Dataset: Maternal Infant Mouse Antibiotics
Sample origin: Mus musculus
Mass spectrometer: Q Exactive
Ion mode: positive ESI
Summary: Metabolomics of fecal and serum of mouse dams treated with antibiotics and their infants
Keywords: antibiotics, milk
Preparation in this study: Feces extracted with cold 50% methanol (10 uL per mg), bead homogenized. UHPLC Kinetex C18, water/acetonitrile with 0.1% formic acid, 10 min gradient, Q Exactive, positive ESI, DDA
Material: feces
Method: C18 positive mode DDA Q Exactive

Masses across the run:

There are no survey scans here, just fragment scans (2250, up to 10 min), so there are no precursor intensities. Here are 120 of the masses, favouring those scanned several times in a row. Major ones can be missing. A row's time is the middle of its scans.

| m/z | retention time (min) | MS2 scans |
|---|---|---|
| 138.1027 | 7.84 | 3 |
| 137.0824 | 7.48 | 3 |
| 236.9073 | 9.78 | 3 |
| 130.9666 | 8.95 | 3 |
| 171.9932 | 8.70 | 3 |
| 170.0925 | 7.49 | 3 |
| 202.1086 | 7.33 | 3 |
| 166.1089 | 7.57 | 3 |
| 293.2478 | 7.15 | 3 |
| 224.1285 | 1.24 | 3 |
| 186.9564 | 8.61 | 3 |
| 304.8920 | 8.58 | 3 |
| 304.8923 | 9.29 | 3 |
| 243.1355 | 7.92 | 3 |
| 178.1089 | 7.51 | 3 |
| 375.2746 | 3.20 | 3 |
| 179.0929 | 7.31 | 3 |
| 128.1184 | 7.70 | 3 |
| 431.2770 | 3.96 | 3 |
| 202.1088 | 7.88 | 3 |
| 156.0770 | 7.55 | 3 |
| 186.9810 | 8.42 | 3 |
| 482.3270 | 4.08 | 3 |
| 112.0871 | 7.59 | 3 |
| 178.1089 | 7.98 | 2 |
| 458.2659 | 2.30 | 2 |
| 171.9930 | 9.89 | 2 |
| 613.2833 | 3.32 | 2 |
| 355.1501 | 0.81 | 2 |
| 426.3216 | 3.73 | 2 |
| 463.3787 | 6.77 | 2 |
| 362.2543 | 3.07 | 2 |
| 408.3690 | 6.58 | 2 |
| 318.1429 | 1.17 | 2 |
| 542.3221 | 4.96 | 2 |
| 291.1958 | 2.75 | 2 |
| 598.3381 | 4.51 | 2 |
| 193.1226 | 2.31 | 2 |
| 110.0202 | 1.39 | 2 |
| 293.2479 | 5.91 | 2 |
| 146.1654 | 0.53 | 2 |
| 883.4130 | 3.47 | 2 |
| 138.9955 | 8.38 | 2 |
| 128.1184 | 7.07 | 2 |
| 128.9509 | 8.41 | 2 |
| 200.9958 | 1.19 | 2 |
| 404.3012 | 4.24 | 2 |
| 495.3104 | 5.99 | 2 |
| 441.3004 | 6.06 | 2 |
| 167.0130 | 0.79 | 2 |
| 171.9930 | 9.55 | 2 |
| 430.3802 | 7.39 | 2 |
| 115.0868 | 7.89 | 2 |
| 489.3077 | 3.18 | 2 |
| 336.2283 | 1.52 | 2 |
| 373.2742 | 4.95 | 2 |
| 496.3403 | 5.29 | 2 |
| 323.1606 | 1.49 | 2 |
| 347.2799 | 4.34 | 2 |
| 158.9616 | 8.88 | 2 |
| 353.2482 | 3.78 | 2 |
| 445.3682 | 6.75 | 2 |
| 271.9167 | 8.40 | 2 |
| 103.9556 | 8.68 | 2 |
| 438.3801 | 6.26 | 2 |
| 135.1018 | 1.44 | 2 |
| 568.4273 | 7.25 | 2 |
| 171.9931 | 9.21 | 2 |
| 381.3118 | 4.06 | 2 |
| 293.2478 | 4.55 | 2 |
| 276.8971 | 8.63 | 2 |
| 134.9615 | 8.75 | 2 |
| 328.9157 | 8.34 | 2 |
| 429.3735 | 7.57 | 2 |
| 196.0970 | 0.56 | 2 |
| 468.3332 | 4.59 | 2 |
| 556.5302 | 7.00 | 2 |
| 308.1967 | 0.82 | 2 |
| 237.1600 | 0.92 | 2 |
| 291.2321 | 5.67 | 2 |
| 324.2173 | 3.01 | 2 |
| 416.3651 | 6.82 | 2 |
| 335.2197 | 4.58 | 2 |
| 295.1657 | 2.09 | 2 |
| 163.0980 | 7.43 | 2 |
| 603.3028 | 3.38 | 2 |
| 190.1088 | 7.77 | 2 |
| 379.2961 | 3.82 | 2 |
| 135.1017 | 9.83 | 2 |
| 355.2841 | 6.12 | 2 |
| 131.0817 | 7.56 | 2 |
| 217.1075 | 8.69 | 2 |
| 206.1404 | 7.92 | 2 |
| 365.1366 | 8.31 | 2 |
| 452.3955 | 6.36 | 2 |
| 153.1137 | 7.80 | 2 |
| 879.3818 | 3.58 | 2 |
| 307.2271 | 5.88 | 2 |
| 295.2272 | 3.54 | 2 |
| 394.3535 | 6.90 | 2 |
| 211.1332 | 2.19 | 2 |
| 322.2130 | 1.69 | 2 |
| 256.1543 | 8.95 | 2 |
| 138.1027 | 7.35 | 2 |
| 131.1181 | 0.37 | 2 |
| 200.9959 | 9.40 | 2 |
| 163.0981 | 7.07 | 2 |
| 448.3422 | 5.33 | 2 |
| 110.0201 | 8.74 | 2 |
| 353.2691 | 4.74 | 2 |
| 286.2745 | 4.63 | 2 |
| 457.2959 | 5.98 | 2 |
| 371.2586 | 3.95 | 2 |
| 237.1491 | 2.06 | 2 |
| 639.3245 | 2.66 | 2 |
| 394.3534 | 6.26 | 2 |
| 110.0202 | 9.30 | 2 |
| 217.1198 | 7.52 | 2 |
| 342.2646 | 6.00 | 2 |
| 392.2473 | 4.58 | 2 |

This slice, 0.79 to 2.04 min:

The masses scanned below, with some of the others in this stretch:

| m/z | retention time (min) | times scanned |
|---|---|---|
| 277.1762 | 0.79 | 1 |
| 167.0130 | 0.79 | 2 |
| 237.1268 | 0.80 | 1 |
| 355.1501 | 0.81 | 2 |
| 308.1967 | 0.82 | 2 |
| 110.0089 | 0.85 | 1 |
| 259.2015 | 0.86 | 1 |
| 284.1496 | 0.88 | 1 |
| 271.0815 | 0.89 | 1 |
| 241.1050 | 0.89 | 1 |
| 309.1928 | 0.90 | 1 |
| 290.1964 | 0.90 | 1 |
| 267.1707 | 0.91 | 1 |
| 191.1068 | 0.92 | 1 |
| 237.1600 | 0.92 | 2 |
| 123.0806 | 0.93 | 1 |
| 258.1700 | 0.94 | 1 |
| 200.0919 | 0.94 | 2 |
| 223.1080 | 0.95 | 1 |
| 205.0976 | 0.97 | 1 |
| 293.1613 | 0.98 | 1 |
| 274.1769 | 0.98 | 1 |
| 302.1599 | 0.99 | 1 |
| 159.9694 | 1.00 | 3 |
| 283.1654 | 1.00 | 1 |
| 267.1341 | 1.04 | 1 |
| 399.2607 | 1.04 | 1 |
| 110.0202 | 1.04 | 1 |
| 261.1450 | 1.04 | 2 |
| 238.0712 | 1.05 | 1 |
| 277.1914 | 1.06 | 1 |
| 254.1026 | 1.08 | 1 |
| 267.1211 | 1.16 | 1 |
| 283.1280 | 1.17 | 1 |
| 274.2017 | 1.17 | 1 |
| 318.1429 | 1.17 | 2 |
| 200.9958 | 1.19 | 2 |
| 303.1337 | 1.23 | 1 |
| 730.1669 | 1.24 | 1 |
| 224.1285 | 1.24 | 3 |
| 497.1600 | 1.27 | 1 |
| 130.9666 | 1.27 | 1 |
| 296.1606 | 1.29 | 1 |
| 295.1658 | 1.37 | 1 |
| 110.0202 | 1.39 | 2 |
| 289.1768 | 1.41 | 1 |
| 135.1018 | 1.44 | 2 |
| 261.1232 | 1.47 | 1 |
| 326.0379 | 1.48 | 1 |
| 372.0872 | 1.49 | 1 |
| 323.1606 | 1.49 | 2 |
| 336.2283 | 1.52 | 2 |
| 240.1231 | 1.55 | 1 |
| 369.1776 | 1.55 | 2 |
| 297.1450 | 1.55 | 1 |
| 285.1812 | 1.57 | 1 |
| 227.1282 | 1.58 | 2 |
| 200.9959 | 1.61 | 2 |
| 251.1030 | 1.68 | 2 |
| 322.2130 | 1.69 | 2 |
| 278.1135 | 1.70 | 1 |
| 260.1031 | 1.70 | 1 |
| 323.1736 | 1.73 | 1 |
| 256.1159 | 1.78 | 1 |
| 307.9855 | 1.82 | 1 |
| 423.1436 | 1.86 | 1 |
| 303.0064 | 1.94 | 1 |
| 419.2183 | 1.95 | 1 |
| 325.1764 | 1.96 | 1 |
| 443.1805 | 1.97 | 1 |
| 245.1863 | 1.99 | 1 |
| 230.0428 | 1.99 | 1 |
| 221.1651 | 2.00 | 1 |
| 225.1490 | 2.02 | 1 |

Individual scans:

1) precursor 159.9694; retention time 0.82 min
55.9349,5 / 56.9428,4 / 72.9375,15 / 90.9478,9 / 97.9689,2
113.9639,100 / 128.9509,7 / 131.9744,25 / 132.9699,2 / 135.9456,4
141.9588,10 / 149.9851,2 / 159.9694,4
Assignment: Reads as inorganic or metal-containing ion. Estimated probability 0.80.

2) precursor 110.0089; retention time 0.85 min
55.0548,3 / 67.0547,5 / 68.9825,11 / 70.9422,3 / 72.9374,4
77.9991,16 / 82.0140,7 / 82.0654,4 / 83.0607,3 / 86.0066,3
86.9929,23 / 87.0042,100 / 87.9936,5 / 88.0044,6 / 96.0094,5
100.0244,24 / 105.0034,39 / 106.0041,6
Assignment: Reads as magnesium adduct ion (MgC3H4NO2+). Estimated probability 0.94.

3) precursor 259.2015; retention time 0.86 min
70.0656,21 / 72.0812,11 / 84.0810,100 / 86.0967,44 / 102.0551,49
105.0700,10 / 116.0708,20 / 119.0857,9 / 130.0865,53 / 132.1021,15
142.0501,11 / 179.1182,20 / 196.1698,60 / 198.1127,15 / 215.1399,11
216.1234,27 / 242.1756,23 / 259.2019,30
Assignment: Ion C13H27N2O3+, likely [M+H]+ of C13H26N2O3; structure open. Estimated probability 0.81. Likely class: Carboxylic acids and derivatives.

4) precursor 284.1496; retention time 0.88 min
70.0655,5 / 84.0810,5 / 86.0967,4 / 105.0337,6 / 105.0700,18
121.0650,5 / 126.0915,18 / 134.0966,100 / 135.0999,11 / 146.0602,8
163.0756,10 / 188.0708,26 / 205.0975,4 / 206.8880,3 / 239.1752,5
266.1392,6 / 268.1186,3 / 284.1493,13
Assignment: Ion C14H22NO5+, likely [M+H]+ of C14H21NO5; structure open. Estimated probability 0.72.

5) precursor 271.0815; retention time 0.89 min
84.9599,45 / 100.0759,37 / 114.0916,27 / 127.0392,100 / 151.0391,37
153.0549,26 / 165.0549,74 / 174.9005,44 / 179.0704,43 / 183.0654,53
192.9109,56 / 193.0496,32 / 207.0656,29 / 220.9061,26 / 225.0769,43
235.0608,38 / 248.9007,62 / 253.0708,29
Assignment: Mass differences fit H2O to 253.0708, 2 H2O to 235.0608, CH2O2 to 225.0769, CH2O2 + H2O to 207.0656. Fragments with one fitting formula: 153.0549 C8H9O3+, 127.0392 C6H7O3+, 100.0759 C5H10NO+.

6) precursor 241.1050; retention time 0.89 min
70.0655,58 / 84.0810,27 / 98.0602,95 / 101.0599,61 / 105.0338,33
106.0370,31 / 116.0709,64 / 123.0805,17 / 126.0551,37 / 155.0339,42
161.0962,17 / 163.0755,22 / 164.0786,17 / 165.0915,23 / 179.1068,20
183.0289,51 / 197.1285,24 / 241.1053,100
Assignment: Fragments with one fitting formula: 155.0339 C7H7O4+, 116.0709 C5H10NO2+, 101.0599 C5H9O2+, 98.0602 C5H8NO+, 70.0655 C4H8N+. Commonly read as 70.0655 (proline immonium), though other structures fit.

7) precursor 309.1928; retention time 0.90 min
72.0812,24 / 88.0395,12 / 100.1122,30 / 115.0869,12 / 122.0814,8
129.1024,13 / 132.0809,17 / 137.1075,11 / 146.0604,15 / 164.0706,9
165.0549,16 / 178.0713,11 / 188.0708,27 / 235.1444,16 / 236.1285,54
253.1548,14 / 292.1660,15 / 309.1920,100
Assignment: Fragment formulas: 236.1285 C13H18NO3+, 235.1444 C13H19N2O2+, 165.0549 C9H9O3+, 132.0809 C9H10N+, 100.1122 C6H14N+, 72.0812 C4H10N+. Formula only (level 4): ion C15H25N4O3+; adduct uncertain.

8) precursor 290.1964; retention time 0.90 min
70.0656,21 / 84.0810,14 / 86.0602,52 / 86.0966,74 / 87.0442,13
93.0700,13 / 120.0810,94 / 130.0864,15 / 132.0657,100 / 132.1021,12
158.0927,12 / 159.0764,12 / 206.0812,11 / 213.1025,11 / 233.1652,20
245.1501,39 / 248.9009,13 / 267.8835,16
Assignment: Tentative composition C14H28NO5+. This spectrum alone may not be enough to confirm it. Estimated probability 0.62.

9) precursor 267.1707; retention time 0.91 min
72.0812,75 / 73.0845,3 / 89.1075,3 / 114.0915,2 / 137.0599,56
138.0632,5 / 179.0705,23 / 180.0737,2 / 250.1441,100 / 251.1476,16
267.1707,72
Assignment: Mass differences fit NH3 to 250.1441. Likely COc1cc(CCC(=O)NCCCCN)ccc1O (C14H22N2O3, [M+H]+). Estimated probability 0.77. Likely class: Phenols.
Ranked candidates for C14H22N2O3 [M+H]+: COc1cc(CCC(=O)NCCCCN)ccc1O 0.77 | none of these 0.23

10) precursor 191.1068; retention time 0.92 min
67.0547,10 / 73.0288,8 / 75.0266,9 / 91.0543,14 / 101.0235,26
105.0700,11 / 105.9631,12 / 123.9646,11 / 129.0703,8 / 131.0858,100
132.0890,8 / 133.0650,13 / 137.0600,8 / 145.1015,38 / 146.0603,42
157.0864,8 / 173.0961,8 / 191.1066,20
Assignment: Composition C12H15O2+; not identified further. Estimated probability 1.00.

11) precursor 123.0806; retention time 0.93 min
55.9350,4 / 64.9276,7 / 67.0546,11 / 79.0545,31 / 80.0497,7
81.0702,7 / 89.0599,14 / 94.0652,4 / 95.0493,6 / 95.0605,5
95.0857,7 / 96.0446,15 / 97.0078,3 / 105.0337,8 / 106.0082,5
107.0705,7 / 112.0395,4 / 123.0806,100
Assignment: Mass differences fit CO to 95.0857, C2H4 to 95.0493, C2H2O to 81.0702. Fragment formulas: 95.0857 C7H11+, 79.0545 C6H7+, 67.0546 C5H7+. Ion C8H11O+, likely [M+H]+ of C8H10O; structure open.

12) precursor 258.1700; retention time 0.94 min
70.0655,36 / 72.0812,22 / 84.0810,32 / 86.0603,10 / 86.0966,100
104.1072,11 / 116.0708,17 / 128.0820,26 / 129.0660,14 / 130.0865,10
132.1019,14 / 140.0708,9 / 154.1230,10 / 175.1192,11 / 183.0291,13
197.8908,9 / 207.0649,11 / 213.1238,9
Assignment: Ion C13H24NO4+, likely [M+H]+ of C13H23NO4; structure open. Estimated probability 0.70. Likely class: Carboxylic acids and derivatives.

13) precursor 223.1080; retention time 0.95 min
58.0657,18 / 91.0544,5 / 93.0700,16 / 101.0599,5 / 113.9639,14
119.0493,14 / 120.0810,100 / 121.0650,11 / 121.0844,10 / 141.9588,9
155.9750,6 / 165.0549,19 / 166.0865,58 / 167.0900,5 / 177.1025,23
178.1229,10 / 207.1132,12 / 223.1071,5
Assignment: The precursor loses CH2O2 (formic acid (or H2O + CO)) to 177.1025. Marker ions: 120.0810 phenylalanine immonium. [M+H]+ of C11H14N2O3. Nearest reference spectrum Glycyl-L-phenylalanine, c1cccc(CC(NC(=O)CN)C(=O)O)c1; the fit is partial, so an isomer is as likely. Belongs to Organic acids and derivatives > Carboxylic acids and derivatives.

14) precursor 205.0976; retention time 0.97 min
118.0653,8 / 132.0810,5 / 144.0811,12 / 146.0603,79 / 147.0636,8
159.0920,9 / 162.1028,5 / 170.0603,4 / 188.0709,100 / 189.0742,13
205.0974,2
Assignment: The precursor loses H3N (ammonia) to 188.0709, CH2O2 (formic acid (or H2O + CO)) to 159.0920. Characteristic ions: 159.0920 tryptophan immonium. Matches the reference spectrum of Tryptophan. Formula C11H12N2O2, ion [M+H]+, structure c1ccc2c(CC(N)C(=O)O)c[nH]c2c1. Could also be O=C(O)CNCc1c[nH]c2ccccc12. Belongs to Organoheterocyclic compounds > Indoles and derivatives.

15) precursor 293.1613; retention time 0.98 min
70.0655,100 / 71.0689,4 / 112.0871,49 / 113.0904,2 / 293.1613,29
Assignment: Tentative composition C14H21N4O3+. Estimated probability 0.58.

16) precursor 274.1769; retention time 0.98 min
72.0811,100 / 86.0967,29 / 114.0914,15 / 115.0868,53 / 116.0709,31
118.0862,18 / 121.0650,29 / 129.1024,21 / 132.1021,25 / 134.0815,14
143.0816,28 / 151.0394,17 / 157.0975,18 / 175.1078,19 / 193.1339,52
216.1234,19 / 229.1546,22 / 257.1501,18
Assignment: Ion C12H24N3O4+, likely [M+H]+ of C12H23N3O4; structure open. Estimated probability 0.98.

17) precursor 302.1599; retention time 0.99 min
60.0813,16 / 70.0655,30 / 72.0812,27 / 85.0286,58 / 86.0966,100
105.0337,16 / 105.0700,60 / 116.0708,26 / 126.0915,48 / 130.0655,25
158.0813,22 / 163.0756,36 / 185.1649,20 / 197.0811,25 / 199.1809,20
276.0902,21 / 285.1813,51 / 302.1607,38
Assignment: [M+H]+ of CAR 7:2;O2, C14H23NO6 (rule-based lipid annotation).

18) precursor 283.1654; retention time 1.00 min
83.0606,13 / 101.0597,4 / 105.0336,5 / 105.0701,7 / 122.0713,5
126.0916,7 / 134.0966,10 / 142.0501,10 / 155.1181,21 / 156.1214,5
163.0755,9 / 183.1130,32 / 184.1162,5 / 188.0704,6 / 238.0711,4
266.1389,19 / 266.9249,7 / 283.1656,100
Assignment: Ion C14H23N2O4+, likely [M+NH4]+ of C14H19NO4; structure open. Estimated probability 0.77. Likely class: Carboxylic acids and derivatives.

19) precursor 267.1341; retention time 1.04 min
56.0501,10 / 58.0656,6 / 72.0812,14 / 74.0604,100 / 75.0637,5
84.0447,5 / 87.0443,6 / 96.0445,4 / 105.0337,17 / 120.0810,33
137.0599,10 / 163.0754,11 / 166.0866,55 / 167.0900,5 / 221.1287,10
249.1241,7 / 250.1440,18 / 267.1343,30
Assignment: Formula C13H18N2O4, ion [M+H]+. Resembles H-Thr-Phe-OH (CC(O)C(N)C(=O)NC(Cc1ccccc1)C(=O)O) but not peak for peak; possibly an isomer. Belongs to Organic acids and derivatives / Carboxylic acids and derivatives.

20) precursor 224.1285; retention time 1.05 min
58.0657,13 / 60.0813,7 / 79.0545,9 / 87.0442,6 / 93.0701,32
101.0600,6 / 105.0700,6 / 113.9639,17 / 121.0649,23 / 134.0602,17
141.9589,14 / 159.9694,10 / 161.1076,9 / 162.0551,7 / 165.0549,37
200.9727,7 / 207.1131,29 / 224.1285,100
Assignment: Composition C12H18NO3+; not identified further. Estimated probability 0.93.

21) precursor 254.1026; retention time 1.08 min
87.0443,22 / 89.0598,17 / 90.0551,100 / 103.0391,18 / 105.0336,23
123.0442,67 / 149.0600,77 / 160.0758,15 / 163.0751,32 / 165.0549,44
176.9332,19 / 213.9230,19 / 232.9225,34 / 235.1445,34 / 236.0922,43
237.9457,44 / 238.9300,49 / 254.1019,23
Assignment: Ion C12H16NO5+, likely [M+H]+ of C12H15NO5; structure open. Estimated probability 0.76.

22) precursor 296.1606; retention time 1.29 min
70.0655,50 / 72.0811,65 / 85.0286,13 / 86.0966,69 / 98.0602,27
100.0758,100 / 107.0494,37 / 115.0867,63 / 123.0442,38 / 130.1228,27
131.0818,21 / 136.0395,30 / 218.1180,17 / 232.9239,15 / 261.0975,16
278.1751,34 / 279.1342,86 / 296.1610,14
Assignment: Composition C14H22N3O4+; not identified further. Estimated probability 0.99.

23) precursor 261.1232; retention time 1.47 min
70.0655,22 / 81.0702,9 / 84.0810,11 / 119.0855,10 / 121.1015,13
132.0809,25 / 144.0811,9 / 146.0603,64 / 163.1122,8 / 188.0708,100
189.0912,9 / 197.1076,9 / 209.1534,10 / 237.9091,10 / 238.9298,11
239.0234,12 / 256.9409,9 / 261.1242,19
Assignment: Ion C14H17N2O3+, likely [M+H]+ of C14H16N2O3; structure open. Estimated probability 0.94.
Ranked candidates for C14H16N2O3 [M+H]+: 3-(1H-indol-3-yl)-2-(2-oxopropylamino)propanoic acid, CC(=O)CNC(Cc1c[nH]c2ccccc12)C(=O)O 0.23 | 3-(1H-indol-3-yl)-2-(propanoylamino)propanoic acid, CCC(=O)NC(Cc1c[nH]c2ccccc12)C(=O)O (in silico) 0.03 | none of these 0.74

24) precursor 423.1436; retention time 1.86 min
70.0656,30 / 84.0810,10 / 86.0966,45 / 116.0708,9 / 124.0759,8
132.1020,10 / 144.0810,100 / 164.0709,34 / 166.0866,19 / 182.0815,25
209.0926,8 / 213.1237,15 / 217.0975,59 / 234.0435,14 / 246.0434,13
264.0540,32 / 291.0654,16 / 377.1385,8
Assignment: Ion C16H27N2O9S+; neutral C16H26N2O9S, RDBE 5; structure open.

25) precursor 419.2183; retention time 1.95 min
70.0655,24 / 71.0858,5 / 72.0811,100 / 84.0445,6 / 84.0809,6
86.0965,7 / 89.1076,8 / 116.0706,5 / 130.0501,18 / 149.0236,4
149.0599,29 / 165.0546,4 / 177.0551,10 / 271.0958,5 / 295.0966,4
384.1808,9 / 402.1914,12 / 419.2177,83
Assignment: Assigned ions: 149.0599 C9H9O2+, 72.0811 C4H10N+. Ion C22H31N2O6+; neutral C22H30N2O6, RDBE 9; structure open.

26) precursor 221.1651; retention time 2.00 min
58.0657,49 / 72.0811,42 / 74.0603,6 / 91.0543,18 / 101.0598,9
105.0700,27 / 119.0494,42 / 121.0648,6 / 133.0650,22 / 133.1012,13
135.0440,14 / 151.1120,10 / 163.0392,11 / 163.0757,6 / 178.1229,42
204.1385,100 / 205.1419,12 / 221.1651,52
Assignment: Tentative composition C13H21N2O+. Estimated probability 0.55.

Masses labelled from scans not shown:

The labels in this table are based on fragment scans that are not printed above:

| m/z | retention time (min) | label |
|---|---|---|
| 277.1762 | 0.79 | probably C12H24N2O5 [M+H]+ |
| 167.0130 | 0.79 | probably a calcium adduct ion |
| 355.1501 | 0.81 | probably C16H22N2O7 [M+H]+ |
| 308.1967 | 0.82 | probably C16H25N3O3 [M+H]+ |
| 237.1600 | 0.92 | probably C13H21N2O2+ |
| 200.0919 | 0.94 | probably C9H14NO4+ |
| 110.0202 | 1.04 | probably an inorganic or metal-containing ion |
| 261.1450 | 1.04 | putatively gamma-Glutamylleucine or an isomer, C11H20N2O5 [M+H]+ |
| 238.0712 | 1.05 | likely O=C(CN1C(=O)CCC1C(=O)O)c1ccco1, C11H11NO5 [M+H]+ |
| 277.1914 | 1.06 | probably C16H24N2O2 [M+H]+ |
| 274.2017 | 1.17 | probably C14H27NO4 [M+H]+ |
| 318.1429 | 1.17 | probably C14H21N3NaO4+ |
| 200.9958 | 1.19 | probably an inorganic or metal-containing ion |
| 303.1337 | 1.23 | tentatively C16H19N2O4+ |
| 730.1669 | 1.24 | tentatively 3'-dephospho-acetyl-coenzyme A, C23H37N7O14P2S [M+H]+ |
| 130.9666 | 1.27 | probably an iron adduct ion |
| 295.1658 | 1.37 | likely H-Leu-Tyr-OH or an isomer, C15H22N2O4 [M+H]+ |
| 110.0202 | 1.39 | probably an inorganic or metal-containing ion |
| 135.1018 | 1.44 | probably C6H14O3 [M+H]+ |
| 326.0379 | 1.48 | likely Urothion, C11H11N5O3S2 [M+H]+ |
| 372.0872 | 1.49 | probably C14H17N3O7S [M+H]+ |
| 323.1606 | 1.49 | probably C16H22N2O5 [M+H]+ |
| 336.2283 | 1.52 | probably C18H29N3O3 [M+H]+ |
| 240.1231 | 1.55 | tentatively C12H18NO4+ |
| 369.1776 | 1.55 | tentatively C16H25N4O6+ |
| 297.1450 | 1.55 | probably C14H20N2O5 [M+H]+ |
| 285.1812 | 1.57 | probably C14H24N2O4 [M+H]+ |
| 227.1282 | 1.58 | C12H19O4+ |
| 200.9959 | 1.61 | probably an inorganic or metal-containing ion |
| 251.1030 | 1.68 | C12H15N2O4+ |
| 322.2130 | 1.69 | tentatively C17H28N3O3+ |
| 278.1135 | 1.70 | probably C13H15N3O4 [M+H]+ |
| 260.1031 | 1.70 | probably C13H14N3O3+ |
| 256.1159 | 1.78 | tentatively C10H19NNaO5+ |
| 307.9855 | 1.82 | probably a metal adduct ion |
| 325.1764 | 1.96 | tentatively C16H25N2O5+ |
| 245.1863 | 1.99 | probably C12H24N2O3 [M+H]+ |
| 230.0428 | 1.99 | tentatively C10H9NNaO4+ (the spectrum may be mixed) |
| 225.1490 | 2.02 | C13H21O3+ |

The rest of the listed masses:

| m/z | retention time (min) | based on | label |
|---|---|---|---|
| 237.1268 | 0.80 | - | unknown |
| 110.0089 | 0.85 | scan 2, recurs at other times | probably a magnesium adduct ion (perhaps background, or a peak's tail) |
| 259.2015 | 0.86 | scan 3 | probably C13H26N2O3 [M+H]+ |
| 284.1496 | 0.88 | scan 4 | probably C14H21NO5 [M+H]+ |
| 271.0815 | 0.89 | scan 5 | unknown |
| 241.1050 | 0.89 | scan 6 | unknown |
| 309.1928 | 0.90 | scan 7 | C15H25N4O3+ |
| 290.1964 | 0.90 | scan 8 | tentatively C14H28NO5+ |
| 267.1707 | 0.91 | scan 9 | likely COc1cc(CCC(=O)NCCCCN)ccc1O, C14H22N2O3 [M+H]+ |
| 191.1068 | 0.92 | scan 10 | C12H15O2+ |
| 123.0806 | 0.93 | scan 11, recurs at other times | probably C8H10O [M+H]+ (perhaps background, or a peak's tail) |
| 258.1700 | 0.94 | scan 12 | probably C13H23NO4 [M+H]+ |
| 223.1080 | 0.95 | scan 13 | tentatively Glycyl-L-phenylalanine or an isomer, C11H14N2O3 [M+H]+ |
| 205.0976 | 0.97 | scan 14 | putatively Tryptophan or an isomer, C11H12N2O2 [M+H]+ |
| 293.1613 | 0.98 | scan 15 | tentatively C14H21N4O3+ |
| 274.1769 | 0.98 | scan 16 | probably C12H23N3O4 [M+H]+ |
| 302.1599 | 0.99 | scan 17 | CAR 7:2;O2, C14H23NO6 [M+H]+ |
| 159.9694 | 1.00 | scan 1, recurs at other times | probably an inorganic or metal-containing ion (perhaps background, or a peak's tail) |
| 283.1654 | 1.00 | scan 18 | probably C14H19NO4 [M+NH4]+ |
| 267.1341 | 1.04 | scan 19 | tentatively H-Thr-Phe-OH or an isomer, C13H18N2O4 [M+H]+ |
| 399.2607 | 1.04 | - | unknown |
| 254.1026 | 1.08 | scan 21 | probably C12H15NO5 [M+H]+ |
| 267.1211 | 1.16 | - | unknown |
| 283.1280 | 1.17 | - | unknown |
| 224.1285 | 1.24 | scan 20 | C12H18NO3+ |
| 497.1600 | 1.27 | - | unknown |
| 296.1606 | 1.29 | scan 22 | C14H22N3O4+ |
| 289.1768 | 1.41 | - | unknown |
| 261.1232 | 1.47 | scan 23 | probably C14H16N2O3 [M+H]+ |
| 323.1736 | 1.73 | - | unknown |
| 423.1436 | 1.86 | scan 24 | C16H27N2O9S+ |
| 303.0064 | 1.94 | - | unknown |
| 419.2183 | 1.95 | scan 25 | C22H31N2O6+ |
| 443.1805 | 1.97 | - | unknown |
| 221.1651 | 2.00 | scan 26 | tentatively C13H21N2O+ |